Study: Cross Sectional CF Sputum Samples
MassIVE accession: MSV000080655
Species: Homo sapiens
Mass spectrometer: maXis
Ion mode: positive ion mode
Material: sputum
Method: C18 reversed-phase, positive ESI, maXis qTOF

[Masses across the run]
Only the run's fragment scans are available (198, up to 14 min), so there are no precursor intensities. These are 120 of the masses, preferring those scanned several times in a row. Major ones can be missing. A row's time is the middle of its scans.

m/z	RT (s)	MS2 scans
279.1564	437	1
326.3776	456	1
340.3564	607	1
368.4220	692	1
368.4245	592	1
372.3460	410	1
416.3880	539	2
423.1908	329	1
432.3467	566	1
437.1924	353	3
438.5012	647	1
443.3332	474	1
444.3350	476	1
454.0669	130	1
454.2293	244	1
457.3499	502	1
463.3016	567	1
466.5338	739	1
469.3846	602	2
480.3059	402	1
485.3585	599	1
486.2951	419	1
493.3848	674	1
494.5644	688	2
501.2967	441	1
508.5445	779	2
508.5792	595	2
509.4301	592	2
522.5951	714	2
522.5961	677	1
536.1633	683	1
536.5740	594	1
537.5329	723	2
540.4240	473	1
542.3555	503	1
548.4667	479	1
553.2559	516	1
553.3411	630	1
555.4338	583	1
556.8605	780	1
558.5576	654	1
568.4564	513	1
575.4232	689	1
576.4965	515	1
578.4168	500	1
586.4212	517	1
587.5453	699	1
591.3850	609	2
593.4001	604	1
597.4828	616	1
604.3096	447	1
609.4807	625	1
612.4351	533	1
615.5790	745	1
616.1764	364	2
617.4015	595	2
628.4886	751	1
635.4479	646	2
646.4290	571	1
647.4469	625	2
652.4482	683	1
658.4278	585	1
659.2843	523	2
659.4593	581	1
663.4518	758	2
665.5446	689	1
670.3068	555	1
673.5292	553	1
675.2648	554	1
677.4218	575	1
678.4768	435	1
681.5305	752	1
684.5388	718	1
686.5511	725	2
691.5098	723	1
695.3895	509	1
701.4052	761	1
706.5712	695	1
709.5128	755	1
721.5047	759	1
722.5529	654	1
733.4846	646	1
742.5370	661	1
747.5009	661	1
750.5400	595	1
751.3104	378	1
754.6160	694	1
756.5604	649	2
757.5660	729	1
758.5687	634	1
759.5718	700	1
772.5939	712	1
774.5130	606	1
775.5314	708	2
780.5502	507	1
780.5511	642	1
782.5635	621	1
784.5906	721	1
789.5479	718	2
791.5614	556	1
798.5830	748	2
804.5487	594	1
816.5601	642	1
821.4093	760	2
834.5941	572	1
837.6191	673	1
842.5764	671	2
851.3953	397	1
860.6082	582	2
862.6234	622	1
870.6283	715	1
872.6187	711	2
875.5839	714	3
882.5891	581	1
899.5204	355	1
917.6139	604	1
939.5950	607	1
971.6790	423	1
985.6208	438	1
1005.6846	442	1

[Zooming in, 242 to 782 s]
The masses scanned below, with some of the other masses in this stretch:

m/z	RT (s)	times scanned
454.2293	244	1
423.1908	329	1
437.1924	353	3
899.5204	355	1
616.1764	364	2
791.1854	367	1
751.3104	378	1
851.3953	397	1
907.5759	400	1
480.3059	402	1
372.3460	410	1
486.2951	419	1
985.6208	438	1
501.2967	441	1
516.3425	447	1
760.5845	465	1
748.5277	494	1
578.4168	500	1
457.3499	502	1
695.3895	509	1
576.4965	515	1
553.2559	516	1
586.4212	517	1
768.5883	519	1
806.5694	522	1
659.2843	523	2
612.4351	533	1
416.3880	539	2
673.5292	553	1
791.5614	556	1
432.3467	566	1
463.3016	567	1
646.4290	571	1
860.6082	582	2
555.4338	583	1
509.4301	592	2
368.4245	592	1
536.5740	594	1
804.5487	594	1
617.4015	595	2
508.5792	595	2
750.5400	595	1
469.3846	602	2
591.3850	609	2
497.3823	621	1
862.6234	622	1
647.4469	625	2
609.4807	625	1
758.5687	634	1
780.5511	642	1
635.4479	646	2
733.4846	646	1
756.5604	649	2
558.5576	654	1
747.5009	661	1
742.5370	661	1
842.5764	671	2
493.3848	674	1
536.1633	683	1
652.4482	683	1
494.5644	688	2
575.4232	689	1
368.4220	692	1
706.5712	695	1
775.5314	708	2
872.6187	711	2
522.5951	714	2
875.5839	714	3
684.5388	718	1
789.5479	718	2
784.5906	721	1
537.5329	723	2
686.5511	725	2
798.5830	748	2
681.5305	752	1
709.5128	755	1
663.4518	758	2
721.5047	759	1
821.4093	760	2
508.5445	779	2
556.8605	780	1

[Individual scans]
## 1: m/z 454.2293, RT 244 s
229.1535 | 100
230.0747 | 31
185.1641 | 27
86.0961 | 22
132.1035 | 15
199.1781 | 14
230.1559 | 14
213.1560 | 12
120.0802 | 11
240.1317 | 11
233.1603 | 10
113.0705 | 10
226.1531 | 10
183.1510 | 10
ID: Small ions: 120.0802 C8H10N+, 113.0705 C5H9N2O+, 86.0961 C5H12N+. No formula scored well. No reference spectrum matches.

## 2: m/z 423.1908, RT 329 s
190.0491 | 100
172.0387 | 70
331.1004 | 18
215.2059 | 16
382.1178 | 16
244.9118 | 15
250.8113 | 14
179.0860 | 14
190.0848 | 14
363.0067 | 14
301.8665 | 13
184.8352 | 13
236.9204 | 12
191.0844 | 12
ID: Likely formula C24H26N2O5 ([M+H]+, ion C24H27N2O5+).
Assigned peaks:
  172.0387: C10H6NO2+
  179.0860: C14H11+
  190.0491: C10H8NO3+
  191.0844: C15H11+

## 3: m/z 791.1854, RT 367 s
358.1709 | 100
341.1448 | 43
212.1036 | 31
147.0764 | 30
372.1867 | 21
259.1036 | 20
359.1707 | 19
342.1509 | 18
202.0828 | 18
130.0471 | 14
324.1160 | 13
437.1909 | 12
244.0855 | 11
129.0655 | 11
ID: Small ions: 129.0655 C5H9N2O2+. No formula scored well. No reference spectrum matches.

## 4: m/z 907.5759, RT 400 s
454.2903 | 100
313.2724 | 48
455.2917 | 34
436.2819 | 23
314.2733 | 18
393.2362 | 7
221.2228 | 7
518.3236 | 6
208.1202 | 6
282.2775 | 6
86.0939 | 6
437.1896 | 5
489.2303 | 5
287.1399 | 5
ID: Composition C42H89N2O14P2+; not identified further.
Assigned peaks:
  282.2775: C18H36NO+
  313.2724: C19H37O3+
  454.2903: C21H45NO7P+

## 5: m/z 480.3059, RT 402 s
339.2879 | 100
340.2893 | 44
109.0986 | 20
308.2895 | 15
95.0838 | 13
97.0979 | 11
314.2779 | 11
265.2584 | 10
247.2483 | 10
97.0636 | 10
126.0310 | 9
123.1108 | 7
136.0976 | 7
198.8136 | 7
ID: [M+H]+ of LPE 18:1, C23H46NO7P (rule-based lipid annotation).
Assigned peaks:
  97.0636: C6H9O+
  126.0310: C2H9NO3P+
  136.0976: C5H14NO3+
  339.2879: C21H39O3+ loss of C2H8NO4P

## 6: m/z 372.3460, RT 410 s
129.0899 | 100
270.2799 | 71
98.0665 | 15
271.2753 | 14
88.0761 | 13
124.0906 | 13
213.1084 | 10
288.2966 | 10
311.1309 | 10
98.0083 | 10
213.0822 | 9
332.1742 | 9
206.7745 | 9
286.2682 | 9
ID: Small ions: 88.0761 C4H10NO+. Tentative formulas, best first: C22H46NO3+, score 0.22. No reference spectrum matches.

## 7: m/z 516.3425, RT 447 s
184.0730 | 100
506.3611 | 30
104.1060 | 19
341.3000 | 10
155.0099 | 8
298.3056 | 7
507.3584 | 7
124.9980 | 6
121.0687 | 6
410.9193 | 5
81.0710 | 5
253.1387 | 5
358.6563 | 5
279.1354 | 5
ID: Tentative composition C27H51NO6P+.
Assigned peaks:
  104.1060: C5H14NO+
  155.0099: C3H8O5P+
  279.1354: C12H24O5P+

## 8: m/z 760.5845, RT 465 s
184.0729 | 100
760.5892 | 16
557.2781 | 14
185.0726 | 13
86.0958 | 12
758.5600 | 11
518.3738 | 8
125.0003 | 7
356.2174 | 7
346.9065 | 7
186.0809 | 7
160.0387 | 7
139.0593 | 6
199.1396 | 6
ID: Fragments are those of a phosphatidylcholine. Mass fits PC 34:1, C42H82NO8P, as [M+H]+.
Assigned peaks:
  86.0958: C5H12N+
  125.0003: C2H6O4P+
  139.0593: C4H11O5+
  160.0387: C9H6NO2+
  356.2174: C15H35NO6P+
  760.5892: precursor

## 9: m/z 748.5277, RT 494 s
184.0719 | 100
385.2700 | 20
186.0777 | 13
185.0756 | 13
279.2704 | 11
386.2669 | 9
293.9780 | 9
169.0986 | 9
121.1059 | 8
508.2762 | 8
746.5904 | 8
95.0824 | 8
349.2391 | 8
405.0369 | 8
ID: Tentative composition C43H75NO7P+.
Assigned peaks:
  169.0986: C6H18O3P+
  349.2391: C21H33O4+
  385.2700: C18H42O6P+

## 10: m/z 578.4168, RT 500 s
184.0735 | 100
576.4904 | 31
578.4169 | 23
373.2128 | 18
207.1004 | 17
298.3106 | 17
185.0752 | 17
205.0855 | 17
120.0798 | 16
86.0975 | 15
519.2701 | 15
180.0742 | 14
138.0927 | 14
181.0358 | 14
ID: Lipid: LPC 22:1 (C30H60NO7P, [M+H]+). The chain is known only by its carbons and double bonds.
Assigned peaks:
  86.0975: C5H12N+
  120.0798: C8H10N+
  181.0358: C8H7NO4+•
  205.0855: C12H13O3+
  207.1004: C12H15O3+
  298.3106: C19H40NO+
  578.4169: precursor

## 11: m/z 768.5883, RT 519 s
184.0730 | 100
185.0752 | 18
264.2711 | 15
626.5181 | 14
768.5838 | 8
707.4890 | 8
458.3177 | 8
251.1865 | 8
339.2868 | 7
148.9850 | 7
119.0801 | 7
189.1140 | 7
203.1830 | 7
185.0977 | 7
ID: Level 3: PC O-36:4 | C44H82NO7P | [M+H]+.

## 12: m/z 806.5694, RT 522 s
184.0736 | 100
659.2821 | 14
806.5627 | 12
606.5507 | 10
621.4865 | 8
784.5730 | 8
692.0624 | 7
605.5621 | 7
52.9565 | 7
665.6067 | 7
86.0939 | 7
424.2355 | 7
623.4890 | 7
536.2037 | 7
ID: Probably PC 38:6, C46H80NO8P, as [M+H]+.

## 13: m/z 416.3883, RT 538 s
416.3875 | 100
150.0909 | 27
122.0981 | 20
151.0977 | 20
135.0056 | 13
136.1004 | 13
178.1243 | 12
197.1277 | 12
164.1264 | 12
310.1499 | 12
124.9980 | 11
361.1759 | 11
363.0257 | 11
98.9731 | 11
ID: Tentative composition C28H50NO+.

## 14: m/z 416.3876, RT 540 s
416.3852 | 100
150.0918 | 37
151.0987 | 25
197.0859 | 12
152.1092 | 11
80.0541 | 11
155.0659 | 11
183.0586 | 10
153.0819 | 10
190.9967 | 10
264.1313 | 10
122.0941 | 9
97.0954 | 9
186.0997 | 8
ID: Tentative composition C28H50NO+.

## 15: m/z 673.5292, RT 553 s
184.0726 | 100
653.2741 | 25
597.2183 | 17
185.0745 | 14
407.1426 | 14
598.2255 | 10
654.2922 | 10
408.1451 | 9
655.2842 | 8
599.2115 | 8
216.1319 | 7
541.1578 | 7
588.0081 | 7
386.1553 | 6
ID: Fragments are those of a sphingomyelin. Mass fits SM 32:2;O2, C37H73N2O6P, as [M+H]+.

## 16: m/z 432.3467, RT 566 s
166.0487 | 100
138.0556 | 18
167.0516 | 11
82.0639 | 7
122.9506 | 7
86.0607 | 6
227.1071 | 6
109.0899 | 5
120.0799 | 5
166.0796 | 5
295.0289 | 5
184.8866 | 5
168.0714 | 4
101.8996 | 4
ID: Tentative composition C27H46NO3+. A better scan would help confirm this.
Assigned peaks:
  86.0607: C4H8NO+
  120.0799: C8H10N+
  138.0556: C7H8NO2+
  166.0487: C8H8NO3+
  227.1071: C15H15O2+

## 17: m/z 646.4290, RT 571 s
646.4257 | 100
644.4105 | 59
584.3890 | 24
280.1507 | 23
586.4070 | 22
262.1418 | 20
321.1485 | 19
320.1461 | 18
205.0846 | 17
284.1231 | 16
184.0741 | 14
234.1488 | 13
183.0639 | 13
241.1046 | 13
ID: Neutral losses: C2H4O2 to 586.4070. Tentative formulas, best first: C35H61NNaO8+, score 0.12. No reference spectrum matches.

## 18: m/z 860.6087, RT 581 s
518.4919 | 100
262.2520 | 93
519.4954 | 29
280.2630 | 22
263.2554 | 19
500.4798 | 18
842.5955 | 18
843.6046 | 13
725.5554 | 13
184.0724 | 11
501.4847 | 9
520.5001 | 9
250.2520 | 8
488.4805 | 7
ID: Tentatively the lipid Hex2Cer 34:2;O2 (C46H85NO13, [M+H]+).
Assigned peaks:
  250.2520: C17H32N+
  262.2520: C18H32N+
  280.2630: C18H34NO+
  488.4805: C33H62NO+
  518.4919: C34H64NO2+
  725.5554: C42H77O9+ loss of C4H9NO4
  842.5955: C46H84NO12+ loss of H2O
  843.6046: C46H85NO12+•

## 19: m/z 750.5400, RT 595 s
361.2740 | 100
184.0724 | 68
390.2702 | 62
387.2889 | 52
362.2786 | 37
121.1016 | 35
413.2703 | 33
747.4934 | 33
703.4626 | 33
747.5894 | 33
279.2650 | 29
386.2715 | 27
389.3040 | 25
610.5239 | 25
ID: Tentative composition C43H77NO7P+.
Assigned peaks:
  121.1016: C9H13+
  361.2740: C23H37O3+
  386.2715: C24H36NO3+
  387.2889: C25H39O3+
  389.3040: C25H41O3+
  413.2703: C26H37O4+

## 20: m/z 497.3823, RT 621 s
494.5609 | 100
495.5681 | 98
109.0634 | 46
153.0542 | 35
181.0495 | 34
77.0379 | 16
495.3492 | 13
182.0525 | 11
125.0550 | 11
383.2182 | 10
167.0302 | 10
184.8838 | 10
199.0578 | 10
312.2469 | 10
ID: Tentative composition C29H53O6+. Some main peaks are unassigned, so the spectrum may be mixed.

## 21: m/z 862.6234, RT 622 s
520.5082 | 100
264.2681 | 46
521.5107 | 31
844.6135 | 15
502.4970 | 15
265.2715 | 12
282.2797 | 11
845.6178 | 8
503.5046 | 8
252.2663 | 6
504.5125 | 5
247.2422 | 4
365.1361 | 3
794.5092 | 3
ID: Level 3: C46H87NO13 | [M+H]+ | Hex2Cer 18:1;O2/16:0 or isomer.
Assigned peaks:
  247.2422: C18H31+
  264.2681: C18H34N+
  282.2797: C18H36NO+
  502.4970: C34H64NO+
  504.5125: C34H66NO+
  520.5082: C34H66NO2+
  844.6135: C46H86NO12+ loss of H2O

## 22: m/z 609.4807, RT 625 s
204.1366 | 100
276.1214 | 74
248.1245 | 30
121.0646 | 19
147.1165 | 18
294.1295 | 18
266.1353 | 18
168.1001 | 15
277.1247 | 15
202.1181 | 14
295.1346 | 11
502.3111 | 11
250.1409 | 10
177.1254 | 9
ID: Small ions: 147.1165 C11H15+. No formula scored well. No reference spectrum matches.

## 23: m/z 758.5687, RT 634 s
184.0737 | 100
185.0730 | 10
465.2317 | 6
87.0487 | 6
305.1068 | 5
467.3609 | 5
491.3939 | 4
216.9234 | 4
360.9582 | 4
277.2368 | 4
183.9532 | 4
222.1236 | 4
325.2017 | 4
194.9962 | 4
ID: Fragments are those of a phosphatidylcholine. Mass fits PC 34:2, C42H80NO8P, as [M+H]+.
Assigned peaks:
  277.2368: C15H33O4+
  325.2017: C18H29O5+

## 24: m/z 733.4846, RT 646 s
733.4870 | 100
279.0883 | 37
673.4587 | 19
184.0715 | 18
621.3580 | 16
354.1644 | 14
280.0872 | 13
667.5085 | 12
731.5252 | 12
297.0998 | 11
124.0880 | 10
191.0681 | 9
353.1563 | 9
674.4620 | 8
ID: No formula scored well. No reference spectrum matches.

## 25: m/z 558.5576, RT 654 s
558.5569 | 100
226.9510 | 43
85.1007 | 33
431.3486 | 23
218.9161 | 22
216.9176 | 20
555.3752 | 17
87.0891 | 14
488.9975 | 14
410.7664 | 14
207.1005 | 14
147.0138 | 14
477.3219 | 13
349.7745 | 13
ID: Small ions: 85.1007 C6H13+. No formula scored well. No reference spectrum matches.

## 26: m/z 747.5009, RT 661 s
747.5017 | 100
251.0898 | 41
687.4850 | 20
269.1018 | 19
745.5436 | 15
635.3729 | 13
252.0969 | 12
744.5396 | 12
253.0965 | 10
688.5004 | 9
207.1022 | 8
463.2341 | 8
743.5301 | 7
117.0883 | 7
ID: Tentative composition C43H71O10+.

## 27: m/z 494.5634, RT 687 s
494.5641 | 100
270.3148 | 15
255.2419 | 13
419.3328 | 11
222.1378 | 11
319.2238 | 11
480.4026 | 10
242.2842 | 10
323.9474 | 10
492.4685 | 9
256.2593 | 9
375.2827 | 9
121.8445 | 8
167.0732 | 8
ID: Tentative composition C34H72N+. A better scan would help confirm this.

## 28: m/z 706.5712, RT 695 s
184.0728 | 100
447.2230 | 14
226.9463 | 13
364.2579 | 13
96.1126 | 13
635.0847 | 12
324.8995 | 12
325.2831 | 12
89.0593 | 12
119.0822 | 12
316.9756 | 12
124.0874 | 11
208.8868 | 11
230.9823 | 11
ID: ether phosphatidylcholine; PC O-31:0; C39H80NO7P; [M+H]+.

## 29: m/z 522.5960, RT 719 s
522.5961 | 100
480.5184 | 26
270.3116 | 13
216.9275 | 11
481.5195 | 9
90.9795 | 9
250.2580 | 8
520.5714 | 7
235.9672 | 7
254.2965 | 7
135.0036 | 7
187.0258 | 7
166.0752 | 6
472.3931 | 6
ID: Tentative composition C36H76N+.

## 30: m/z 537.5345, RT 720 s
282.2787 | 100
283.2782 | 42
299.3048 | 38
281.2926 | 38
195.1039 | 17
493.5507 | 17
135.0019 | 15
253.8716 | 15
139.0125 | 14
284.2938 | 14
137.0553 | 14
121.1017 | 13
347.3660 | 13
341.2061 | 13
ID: Likely formula C34H68N2O2 ([M+H]+, ion C34H69N2O2+).

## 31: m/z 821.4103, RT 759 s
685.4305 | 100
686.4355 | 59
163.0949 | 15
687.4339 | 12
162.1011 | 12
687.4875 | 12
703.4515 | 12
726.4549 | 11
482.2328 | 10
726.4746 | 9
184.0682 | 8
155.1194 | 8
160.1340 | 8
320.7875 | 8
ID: Small ions: 160.1340 C8H18NO2+. No formula scored well. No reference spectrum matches.

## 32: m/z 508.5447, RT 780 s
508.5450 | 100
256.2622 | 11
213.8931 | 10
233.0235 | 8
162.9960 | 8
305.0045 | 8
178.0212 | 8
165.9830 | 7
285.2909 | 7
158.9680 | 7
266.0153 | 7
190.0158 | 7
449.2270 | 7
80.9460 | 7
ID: Tentative composition C34H70NO+.

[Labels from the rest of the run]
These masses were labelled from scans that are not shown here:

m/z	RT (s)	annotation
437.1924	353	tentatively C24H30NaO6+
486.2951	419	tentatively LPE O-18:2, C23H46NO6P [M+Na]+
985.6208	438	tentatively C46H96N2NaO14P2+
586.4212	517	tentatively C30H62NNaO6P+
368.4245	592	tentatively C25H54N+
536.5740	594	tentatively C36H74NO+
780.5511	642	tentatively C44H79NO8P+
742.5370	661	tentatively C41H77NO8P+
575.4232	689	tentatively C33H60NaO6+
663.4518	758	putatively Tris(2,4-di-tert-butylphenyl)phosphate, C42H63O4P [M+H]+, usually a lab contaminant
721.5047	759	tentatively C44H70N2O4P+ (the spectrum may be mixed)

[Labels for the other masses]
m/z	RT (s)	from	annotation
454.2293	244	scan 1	not assigned
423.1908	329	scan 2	probably C24H26N2O5 [M+H]+
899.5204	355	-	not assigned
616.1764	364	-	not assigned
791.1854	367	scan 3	not assigned
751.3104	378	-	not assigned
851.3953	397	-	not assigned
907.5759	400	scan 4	C42H89N2O14P2+
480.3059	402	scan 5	LPE 18:1, C23H46NO7P [M+H]+
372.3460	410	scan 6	not assigned
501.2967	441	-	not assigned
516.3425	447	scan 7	tentatively C27H51NO6P+
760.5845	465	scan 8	PC 34:1, C42H82NO8P [M+H]+
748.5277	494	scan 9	tentatively C43H75NO7P+
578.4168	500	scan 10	LPC 22:1, C30H60NO7P [M+H]+
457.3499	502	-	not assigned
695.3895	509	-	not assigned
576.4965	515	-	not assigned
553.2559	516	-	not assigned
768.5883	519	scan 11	PC O-36:4, C44H82NO7P [M+H]+
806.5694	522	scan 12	likely PC 38:6, C46H80NO8P [M+H]+
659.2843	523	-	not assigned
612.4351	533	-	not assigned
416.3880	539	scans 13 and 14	tentatively C28H50NO+
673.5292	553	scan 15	SM 32:2;O2, C37H73N2O6P [M+H]+
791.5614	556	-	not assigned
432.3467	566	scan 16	tentatively C27H46NO3+
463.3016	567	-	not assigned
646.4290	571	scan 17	not assigned
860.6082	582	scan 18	tentatively Hex2Cer 34:2;O2, C46H85NO13 [M+H]+
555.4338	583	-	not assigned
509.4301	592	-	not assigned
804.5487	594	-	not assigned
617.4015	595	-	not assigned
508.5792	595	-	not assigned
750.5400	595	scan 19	tentatively C43H77NO7P+
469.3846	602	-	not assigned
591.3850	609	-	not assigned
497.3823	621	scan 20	tentatively C29H53O6+ (the spectrum may be mixed)
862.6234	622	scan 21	tentatively Hex2Cer 18:1;O2/16:0 or an isomer, C46H87NO13 [M+H]+
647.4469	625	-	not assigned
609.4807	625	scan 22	not assigned
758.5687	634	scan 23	PC 34:2, C42H80NO8P [M+H]+
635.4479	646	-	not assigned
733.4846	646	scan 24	not assigned
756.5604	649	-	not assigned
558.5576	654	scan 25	not assigned
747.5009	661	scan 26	tentatively C43H71O10+
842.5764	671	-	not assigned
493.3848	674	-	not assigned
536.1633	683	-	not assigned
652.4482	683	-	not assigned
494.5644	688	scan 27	tentatively C34H72N+
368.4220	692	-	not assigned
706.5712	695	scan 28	PC O-31:0, C39H80NO7P [M+H]+
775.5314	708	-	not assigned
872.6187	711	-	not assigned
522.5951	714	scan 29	tentatively C36H76N+
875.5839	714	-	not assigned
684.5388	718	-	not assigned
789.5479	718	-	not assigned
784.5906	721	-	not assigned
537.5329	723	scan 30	probably C34H68N2O2 [M+H]+
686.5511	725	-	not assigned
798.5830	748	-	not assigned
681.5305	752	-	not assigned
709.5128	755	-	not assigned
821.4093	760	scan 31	not assigned
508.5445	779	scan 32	tentatively C34H70NO+
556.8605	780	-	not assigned